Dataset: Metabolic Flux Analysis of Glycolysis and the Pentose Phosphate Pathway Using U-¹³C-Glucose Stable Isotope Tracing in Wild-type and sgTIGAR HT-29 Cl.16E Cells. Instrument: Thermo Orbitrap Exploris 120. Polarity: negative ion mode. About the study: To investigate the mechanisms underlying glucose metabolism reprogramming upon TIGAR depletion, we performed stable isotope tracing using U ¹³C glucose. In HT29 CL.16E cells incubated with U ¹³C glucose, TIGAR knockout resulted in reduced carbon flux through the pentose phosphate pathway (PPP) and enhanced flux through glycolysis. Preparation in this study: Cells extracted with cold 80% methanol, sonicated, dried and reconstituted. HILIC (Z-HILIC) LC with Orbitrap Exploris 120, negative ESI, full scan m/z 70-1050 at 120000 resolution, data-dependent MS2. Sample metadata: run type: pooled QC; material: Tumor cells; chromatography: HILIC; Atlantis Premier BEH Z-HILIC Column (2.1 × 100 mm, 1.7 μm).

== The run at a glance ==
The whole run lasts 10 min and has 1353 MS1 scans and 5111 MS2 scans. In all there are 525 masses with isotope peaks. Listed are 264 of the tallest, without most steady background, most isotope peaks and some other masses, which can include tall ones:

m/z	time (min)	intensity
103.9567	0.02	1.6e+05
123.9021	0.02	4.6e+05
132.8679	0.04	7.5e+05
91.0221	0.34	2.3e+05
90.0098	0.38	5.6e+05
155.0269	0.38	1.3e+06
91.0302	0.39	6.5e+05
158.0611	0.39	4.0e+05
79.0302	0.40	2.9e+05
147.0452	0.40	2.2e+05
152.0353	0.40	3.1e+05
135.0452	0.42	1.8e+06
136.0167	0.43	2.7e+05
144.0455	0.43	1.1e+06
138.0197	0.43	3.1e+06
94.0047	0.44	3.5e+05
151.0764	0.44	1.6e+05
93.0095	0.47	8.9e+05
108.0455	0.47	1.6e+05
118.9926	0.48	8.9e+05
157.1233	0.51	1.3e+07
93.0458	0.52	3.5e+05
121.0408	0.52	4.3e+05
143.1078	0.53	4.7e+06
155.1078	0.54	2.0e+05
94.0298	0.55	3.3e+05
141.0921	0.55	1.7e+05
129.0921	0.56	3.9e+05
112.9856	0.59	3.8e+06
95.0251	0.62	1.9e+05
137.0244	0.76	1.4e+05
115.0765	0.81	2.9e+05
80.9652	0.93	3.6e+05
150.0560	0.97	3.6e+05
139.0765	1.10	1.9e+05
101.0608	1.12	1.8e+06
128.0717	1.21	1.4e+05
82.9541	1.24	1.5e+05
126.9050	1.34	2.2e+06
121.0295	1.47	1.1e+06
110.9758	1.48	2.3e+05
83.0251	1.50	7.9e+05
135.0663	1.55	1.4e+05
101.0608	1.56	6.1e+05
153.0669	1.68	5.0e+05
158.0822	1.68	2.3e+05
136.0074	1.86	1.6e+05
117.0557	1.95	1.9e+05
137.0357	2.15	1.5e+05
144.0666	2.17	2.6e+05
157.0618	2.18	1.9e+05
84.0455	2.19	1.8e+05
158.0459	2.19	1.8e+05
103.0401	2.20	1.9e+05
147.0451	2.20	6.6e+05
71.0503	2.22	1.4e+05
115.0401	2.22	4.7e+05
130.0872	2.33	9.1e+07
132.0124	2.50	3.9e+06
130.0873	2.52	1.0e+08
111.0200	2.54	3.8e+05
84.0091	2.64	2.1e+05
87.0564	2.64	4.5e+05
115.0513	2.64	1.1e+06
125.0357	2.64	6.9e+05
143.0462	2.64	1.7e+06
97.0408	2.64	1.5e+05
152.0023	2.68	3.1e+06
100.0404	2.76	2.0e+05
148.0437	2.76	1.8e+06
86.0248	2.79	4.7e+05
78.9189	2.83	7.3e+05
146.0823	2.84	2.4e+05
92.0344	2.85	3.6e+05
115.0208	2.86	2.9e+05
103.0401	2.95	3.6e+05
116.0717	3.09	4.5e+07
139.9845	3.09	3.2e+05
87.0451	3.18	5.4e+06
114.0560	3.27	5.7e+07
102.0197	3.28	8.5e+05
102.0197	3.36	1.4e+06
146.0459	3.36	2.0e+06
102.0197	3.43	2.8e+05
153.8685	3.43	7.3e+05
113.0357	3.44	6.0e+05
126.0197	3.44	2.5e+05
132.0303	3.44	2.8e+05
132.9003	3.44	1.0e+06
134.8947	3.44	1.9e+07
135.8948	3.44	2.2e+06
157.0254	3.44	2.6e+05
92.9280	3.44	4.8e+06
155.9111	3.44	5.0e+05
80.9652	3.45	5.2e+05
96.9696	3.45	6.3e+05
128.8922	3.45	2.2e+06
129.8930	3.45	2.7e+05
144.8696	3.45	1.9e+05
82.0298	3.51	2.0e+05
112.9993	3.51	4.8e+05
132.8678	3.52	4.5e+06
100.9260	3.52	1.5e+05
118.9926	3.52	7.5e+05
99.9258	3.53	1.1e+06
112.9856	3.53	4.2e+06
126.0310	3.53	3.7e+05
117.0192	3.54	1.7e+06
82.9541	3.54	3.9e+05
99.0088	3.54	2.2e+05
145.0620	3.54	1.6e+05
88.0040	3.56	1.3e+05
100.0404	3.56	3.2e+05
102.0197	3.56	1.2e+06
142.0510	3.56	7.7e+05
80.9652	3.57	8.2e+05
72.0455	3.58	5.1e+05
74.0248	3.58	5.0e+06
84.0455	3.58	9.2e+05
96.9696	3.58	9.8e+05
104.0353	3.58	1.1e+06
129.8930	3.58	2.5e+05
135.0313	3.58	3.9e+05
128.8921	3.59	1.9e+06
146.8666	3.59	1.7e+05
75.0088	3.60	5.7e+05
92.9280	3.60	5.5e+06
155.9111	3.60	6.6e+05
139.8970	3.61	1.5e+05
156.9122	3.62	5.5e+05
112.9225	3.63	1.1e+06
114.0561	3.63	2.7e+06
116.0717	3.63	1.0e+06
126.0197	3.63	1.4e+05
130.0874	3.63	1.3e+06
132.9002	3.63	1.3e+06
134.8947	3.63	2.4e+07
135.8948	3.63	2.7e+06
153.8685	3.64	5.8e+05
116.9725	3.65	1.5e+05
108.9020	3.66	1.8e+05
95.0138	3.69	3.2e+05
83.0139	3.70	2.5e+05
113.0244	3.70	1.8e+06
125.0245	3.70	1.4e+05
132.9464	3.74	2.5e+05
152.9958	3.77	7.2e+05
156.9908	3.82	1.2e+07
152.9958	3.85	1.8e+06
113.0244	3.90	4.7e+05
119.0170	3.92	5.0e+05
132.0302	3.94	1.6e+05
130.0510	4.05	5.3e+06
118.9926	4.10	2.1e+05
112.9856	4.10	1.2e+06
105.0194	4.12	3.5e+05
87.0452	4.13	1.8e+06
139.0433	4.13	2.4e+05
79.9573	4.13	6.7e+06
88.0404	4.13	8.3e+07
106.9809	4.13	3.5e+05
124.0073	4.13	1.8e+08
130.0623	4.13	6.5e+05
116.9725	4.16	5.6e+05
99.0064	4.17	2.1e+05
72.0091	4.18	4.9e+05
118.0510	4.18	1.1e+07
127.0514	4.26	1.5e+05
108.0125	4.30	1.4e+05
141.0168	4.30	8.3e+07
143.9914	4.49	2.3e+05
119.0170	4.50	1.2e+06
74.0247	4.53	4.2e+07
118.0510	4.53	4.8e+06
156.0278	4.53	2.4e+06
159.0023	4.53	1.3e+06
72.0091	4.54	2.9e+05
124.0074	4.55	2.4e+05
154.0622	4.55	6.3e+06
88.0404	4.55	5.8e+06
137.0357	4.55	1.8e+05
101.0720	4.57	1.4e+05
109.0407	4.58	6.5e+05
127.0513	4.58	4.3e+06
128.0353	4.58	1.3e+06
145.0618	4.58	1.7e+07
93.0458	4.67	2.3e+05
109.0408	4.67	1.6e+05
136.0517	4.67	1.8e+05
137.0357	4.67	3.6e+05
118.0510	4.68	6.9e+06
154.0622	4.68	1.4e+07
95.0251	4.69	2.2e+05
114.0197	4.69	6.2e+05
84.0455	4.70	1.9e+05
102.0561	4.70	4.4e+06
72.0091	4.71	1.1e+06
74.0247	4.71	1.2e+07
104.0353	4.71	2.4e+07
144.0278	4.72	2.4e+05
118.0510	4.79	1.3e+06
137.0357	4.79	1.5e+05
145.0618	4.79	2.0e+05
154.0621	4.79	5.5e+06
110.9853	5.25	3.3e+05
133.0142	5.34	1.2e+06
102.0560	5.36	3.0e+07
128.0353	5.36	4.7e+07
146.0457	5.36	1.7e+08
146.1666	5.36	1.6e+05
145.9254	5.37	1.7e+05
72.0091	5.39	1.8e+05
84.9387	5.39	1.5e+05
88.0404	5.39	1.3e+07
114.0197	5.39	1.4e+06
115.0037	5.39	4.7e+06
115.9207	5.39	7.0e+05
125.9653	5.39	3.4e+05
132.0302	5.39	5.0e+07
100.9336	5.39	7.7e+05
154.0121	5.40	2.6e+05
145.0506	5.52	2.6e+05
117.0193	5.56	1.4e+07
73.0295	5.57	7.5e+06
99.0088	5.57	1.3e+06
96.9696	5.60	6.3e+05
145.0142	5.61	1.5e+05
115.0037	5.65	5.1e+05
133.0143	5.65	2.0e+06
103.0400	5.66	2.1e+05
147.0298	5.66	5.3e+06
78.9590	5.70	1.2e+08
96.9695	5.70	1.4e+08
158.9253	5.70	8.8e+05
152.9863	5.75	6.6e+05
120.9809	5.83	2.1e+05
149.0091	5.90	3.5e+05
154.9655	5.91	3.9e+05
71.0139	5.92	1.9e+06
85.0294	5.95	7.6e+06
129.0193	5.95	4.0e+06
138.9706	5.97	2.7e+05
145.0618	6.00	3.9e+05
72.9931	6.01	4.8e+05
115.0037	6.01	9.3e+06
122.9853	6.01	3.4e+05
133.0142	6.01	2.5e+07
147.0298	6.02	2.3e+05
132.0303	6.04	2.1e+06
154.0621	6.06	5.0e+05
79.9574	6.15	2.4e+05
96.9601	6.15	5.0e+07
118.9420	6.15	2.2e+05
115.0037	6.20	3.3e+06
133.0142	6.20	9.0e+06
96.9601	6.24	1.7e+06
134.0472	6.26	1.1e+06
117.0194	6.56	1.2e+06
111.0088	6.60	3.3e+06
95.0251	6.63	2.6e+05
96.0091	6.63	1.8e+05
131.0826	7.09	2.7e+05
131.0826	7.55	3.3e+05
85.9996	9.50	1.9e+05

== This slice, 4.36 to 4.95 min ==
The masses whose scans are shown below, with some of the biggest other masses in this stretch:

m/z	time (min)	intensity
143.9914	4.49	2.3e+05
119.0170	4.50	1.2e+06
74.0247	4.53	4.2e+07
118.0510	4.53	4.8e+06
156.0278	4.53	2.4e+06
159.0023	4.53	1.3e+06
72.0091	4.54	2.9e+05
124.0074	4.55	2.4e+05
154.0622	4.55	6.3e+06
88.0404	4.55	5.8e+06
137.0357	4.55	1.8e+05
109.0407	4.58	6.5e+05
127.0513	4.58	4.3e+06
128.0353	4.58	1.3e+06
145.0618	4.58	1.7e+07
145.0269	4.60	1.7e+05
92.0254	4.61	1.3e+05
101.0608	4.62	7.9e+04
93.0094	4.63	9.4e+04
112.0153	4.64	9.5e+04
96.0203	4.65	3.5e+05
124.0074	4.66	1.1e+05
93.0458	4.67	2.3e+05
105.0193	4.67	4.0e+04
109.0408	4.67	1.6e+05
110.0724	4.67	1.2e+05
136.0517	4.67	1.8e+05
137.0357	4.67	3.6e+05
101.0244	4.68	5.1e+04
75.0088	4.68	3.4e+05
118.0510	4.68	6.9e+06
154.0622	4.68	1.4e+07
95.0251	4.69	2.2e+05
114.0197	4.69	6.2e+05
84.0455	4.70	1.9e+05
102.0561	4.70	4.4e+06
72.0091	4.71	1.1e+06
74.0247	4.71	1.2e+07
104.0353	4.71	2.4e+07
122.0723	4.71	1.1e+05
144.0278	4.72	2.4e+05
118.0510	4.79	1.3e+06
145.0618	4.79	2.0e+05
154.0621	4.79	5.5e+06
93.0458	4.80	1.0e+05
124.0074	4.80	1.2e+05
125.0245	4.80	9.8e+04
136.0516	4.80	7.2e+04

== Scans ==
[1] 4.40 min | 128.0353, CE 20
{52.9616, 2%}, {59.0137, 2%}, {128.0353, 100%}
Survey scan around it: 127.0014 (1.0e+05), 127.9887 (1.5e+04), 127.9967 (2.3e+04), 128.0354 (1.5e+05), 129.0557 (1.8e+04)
The ion is C5H6NO3-. This scan alone may not settle the call.
Peak assignments:
  59.0137 = C2H3O2-
  128.0353 = C5H6NO3- precursor

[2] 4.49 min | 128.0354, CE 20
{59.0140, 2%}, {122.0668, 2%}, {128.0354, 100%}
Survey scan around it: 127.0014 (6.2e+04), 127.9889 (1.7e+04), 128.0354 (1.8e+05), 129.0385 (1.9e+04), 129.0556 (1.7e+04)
The ion is C5H6NO3-. This scan alone may not settle the call.
Peak assignments:
  59.0140 = C2H3O2-
  128.0354 = C5H6NO3- precursor

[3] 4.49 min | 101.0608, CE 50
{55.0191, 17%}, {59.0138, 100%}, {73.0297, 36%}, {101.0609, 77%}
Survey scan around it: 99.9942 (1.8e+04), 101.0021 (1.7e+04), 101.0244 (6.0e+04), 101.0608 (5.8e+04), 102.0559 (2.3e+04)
C5H9O2-; most likely C5H10O2 as [M-H]-. No structure assigned.
Chance of each structure for C5H10O2 [M-H]-:
  Ethyl propionate, CCOC(=O)CC: 0.36
  2-methylbutanoate, CCC(C)C(=O)O: 0.04
  something else: 0.60
Peak assignments:
  55.0191 = C3H3O-
  59.0138 = C2H3O2-
  73.0297 = C3H5O2-
  101.0609 = C5H9O2- precursor

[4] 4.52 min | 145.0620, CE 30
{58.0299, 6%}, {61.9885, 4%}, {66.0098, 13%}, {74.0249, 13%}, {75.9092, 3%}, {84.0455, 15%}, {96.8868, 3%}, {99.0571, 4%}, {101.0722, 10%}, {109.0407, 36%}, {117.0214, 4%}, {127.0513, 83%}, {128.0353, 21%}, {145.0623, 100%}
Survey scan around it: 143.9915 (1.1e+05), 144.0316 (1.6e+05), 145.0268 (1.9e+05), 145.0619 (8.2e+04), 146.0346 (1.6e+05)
[M-H]- of Glutamine (C5H10N2O3); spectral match. NC(=O)CCC(N)C(=O)O The spectrum does not separate it from Ala-gly (CC(N)C(=O)NCC(=O)O).
Peak assignments:
  74.0249 = C2H4NO2-
  84.0455 = C4H6NO-
  101.0722 = C4H9N2O-
  109.0407 = C5H5N2O-
  127.0513 = C5H7N2O2-
  128.0353 = C5H6NO3-
  145.0623 = C5H9N2O3- precursor

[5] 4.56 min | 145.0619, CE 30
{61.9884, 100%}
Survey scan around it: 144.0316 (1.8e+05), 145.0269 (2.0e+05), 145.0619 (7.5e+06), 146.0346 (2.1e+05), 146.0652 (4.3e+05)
The ion is C5H9N2O3-. Another ion of the same compound would help confirm this.

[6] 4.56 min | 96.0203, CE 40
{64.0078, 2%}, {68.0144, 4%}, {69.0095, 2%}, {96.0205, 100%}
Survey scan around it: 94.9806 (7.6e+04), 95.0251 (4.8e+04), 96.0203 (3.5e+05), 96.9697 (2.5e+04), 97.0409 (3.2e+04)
C3H2N3O-; most likely C3H3N3O as [M-H]-. No structure assigned.

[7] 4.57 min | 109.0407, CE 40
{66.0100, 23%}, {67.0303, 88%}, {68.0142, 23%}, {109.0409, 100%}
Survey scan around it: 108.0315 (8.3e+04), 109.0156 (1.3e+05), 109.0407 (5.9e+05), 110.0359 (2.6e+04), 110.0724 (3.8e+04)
C5H5N2O-; most likely C5H6N2O as [M-H]-. No structure assigned.
Chance of each structure for C5H6N2O [M-H]-:
  1-Acetylimidazole, CC(=O)n1ccnc1: 0.37
  something else: 0.63
Peak assignments:
  67.0303 = C3H3N2-
  68.0142 = C3H2NO-
  109.0409 = C5H5N2O- precursor

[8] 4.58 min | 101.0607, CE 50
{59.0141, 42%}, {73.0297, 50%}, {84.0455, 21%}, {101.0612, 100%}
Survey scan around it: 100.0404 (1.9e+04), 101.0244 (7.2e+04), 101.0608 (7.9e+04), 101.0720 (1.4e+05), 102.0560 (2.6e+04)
C5H9O2-; most likely C5H10O2 as [M-H]-. No structure assigned.
Chance of each structure for C5H10O2 [M-H]-:
  2-methylcyclobutane-1,1-diol, CC1CCC1(O)O: 0.37
  Ethyl propionate, CCOC(=O)CC: 0.04
  something else: 0.59
Peak assignments:
  59.0141 = C2H3O2-
  73.0297 = C3H5O2-
  101.0612 = C5H9O2- precursor

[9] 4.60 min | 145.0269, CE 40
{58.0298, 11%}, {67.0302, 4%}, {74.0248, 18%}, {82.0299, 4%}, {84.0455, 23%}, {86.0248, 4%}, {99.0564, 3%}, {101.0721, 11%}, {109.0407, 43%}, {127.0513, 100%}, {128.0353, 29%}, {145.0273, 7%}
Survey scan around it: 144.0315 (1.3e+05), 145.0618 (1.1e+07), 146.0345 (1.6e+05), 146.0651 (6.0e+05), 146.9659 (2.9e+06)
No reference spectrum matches. No formula scored well. Fragments with one fitting formula: 74.0248 C2H4NO2-, 58.0298 C2H4NO-. The spectrum may be mixed.

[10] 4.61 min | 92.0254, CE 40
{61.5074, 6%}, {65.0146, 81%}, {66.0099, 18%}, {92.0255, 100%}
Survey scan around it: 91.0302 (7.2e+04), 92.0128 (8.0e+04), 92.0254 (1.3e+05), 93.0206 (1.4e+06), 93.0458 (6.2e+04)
C4H2N3-; most likely C4H3N3 as [M-H]-. No structure assigned.
Peak assignments:
  65.0146 = C3HN2-
  92.0255 = C4H2N3- precursor

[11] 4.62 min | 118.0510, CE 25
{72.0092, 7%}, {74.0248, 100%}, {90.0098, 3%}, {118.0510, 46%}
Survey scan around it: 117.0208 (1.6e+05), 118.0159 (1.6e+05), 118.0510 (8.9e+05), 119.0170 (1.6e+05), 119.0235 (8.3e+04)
[M-H]- of C4H9NO3, probably threonine, CC(O)C(N)C(=O)O.
Chance of each structure for C4H9NO3 [M-H]-:
  threonine, CC(O)C(N)C(=O)O: 0.80
  1-amino-1,3-dihydroxybutan-2-one, CC(O)C(=O)C(N)O: 0.04
  something else: 0.16
Peak assignments:
  72.0092 = C2H2NO2-
  74.0248 = C2H4NO2- glycinate
  118.0510 = C4H8NO3- precursor

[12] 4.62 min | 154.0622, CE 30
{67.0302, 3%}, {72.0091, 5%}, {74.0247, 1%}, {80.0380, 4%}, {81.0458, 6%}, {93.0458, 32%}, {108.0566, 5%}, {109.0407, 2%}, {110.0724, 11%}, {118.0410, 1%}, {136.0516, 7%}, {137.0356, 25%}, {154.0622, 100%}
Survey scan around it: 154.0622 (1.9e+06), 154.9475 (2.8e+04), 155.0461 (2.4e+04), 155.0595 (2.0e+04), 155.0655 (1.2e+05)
C6H9N3O2, seen as [M-H]-. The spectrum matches histidine, NC(Cc1c[nH]cn1)C(=O)O (MSI level 2).
Peak assignments:
  67.0302 = C3H3N2-
  72.0091 = C2H2NO2-
  80.0380 = C4H4N2-•
  81.0458 = C4H5N2- (*Cc1c[nH]cn1)
  93.0458 = C5H5N2-
  108.0566 = C5H6N3-
  109.0407 = C5H5N2O-
  110.0724 = C5H8N3-
  118.0410 = C6H4N3-
  136.0516 = C6H6N3O-
  137.0356 = C6H5N2O2-
  154.0622 = C6H8N3O2- precursor

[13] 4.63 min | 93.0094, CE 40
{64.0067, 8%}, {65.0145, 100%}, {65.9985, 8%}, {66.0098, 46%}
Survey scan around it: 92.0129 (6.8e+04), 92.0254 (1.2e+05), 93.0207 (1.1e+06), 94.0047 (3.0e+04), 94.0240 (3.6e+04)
C4HN2O-; most likely C4H2N2O as [M-H]-. No structure assigned.
Chance of each structure for C4H2N2O [M-H]-:
  2-(hydroxymethylidene)propanedinitrile, N#CC(C#N)=CO: 0.29
  something else: 0.71
Peak assignments:
  65.0145 = C3HN2-
  65.9985 = C3NO-

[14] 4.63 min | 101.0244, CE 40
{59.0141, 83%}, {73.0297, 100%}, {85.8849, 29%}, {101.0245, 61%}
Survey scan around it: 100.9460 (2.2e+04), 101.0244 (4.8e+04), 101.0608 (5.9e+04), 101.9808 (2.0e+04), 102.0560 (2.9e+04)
The ion is C4H5O3-.
Peak assignments:
  59.0141 = C2H3O2-
  73.0297 = C3H5O2-
  101.0245 = C4H5O3- precursor

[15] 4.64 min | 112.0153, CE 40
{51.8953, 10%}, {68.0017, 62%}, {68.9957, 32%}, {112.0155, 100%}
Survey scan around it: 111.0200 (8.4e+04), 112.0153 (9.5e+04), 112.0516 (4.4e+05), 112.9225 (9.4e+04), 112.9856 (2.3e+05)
C3H2N3O2-; most likely C3H3N3O2 as [M-H]-. No structure assigned. The spectrum may be mixed.
Peak assignments:
  68.0017 = C2N2O-•
  112.0155 = C3H2N3O2- precursor

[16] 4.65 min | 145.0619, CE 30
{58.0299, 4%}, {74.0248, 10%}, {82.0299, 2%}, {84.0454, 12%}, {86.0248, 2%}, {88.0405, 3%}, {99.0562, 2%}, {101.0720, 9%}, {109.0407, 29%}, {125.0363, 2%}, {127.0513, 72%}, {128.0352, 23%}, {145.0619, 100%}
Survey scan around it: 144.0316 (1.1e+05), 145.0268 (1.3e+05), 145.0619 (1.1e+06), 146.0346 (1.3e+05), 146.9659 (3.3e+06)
[M-H]-, C5H10N2O3, O=C(O)C(N)CCC(N)=O, Glutamine [level 2] Ambiguous: Ala-gly (CC(N)C(=O)NCC(=O)O) fits too.
Peak assignments:
  74.0248 = C2H4NO2-
  84.0454 = C4H6NO-
  101.0720 = C4H9N2O-
  109.0407 = C5H5N2O-
  127.0513 = C5H7N2O2-
  128.0352 = C5H6NO3-
  145.0619 = C5H9N2O3- precursor

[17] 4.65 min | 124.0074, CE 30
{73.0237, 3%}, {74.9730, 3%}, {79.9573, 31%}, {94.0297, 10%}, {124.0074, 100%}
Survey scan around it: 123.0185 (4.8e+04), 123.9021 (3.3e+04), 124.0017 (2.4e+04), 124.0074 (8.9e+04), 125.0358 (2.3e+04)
C2H6NO3S-; most likely C2H7NO3S as [M-H]-. No structure assigned.
Chance of each structure for C2H7NO3S [M-H]-:
  Taurine, NCCS(=O)(=O)O: 0.49
  N-hydroxyethanesulfonimidic acid, CCS(=O)(O)=NO: 0.04
  dimethylsulfamic acid, CN(C)S(=O)(=O)O: 0.03
  something else: 0.44

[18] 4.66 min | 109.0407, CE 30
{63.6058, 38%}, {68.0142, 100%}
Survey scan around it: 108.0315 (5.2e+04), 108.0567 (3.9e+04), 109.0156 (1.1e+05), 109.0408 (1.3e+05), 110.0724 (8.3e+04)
C5H5N2O-; most likely C5H6N2O as [M-H]-. No structure assigned. This scan alone may not settle the call.
Chance of each structure for C5H6N2O [M-H]-:
  1-Acetylimidazole, CC(=O)n1ccnc1: 0.33
  something else: 0.67
Peak assignments:
  68.0142 = C3H2NO-

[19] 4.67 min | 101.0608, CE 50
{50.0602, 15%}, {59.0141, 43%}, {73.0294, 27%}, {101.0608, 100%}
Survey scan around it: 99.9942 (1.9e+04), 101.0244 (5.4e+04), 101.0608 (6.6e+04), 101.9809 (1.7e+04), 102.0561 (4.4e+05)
C5H9O2-; most likely C5H10O2 as [M-H]-. No structure assigned.
Chance of each structure for C5H10O2 [M-H]-:
  2-methylcyclobutane-1,1-diol, CC1CCC1(O)O: 0.28
  2,3-dimethylcyclopropane-1,1-diol, CC1C(C)C1(O)O: 0.05
  something else: 0.67
Peak assignments:
  59.0141 = C2H3O2-
  73.0294 = C3H5O2-
  101.0608 = C5H9O2- precursor

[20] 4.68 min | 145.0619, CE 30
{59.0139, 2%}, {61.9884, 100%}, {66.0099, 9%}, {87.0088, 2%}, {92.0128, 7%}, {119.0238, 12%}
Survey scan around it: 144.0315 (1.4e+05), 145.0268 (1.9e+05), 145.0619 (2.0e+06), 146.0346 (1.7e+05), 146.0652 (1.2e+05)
The ion is C5H9N2O3-.

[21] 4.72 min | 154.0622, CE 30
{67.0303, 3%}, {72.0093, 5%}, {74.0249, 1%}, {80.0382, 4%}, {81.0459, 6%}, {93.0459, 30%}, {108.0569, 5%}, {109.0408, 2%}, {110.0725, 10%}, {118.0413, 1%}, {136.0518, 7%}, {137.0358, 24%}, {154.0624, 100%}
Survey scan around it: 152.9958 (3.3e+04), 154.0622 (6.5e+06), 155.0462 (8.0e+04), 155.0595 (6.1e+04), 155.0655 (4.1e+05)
[M-H]- of histidine (C6H9N3O2); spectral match. NC(Cc1c[nH]cn1)C(=O)O.
Peak assignments:
  67.0303 = C3H3N2-
  72.0093 = C2H2NO2-
  80.0382 = C4H4N2-•
  81.0459 = C4H5N2- (*Cc1c[nH]cn1)
  93.0459 = C5H5N2-
  108.0569 = C5H6N3-
  109.0408 = C5H5N2O-
  110.0725 = C5H8N3-
  118.0413 = C6H4N3-
  136.0518 = C6H6N3O-
  137.0358 = C6H5N2O2-
  154.0624 = C6H8N3O2- precursor

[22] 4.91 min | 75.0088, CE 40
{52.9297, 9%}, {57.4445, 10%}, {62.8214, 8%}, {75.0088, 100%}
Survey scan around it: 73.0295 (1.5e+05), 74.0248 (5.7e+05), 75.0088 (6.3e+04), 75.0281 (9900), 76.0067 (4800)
The ion is C2H3O3-. Another ion of the same compound would help confirm this.

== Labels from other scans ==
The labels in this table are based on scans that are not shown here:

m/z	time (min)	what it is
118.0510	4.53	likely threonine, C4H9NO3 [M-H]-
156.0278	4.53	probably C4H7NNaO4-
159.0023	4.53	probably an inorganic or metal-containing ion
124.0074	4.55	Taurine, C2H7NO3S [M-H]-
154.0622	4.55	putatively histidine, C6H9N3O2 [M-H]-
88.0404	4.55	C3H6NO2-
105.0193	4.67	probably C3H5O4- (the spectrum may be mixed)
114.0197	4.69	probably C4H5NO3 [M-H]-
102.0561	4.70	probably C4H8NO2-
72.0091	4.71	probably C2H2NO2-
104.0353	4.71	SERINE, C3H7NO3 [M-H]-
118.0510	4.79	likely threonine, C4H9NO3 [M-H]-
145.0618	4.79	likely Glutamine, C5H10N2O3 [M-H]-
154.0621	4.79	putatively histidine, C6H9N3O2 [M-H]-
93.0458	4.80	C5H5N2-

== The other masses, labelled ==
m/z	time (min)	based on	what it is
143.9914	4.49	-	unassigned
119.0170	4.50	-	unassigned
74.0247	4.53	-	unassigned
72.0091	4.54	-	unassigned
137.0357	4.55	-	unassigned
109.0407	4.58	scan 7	probably C5H6N2O [M-H]-
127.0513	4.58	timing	probably [M-H-H2O]- of the molecule that gives 145.0618 (putatively Glutamine or an isomer)
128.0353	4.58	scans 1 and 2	probably C5H6NO3-
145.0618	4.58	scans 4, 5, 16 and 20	putatively Glutamine or an isomer, C5H10N2O3 [M-H]-
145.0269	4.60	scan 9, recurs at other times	unassigned (perhaps background, or a peak's tail)
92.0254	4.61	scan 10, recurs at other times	probably C4H3N3 [M-H]- (perhaps background, or a peak's tail)
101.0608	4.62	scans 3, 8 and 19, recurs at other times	probably C5H10O2 [M-H]- (perhaps background, or a peak's tail)
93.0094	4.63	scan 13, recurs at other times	probably C4H2N2O [M-H]- (perhaps background, or a peak's tail)
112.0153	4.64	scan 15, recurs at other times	probably C3H3N3O2 [M-H]- (the spectrum may be mixed) (perhaps background, or a peak's tail)
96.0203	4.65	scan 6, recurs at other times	probably C3H3N3O [M-H]- (perhaps background, or a peak's tail)
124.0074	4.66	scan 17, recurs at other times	probably C2H7NO3S [M-H]- (perhaps background, or a peak's tail)
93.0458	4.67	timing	probably an in-source fragment of the molecule that gives 154.0622 (putatively histidine)
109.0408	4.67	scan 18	probably C5H6N2O [M-H]-
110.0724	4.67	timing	probably an in-source fragment of the molecule that gives 154.0622 (putatively histidine)
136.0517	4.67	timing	probably [M-H-H2O]- of the molecule that gives 154.0622 (putatively histidine)
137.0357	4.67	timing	probably an in-source fragment of the molecule that gives 154.0622 (putatively histidine)
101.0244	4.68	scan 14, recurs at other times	C4H5O3- (perhaps background, or a peak's tail)
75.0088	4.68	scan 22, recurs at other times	probably C2H3O3- (perhaps background, or a peak's tail)
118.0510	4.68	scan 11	likely threonine, C4H9NO3 [M-H]-
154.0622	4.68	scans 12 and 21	putatively histidine, C6H9N3O2 [M-H]-
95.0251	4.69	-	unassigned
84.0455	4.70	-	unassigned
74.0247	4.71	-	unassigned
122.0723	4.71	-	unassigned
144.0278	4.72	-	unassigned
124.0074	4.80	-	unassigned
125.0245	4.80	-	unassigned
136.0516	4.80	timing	probably [M-H-H2O]- of the molecule that gives 154.0621 (putatively histidine)

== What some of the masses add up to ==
- At 4.58 min, 2 masses probably come from one molecule, putatively Glutamine or an isomer (C5H10N2O3): 145.0618 [M-H]- and 127.0513 [M-H-H2O]-.
- At 4.68 min, 5 masses probably come from one molecule, putatively histidine (C6H9N3O2): 154.0622 [M-H]-, 136.0517 [M-H-H2O]-, 93.0458 fragment, 110.0724 fragment and 137.0357 fragment.
- At 4.79 min, 2 masses probably come from one molecule, putatively histidine (C6H9N3O2): 154.0621 [M-H]- and 136.0516 [M-H-H2O]-.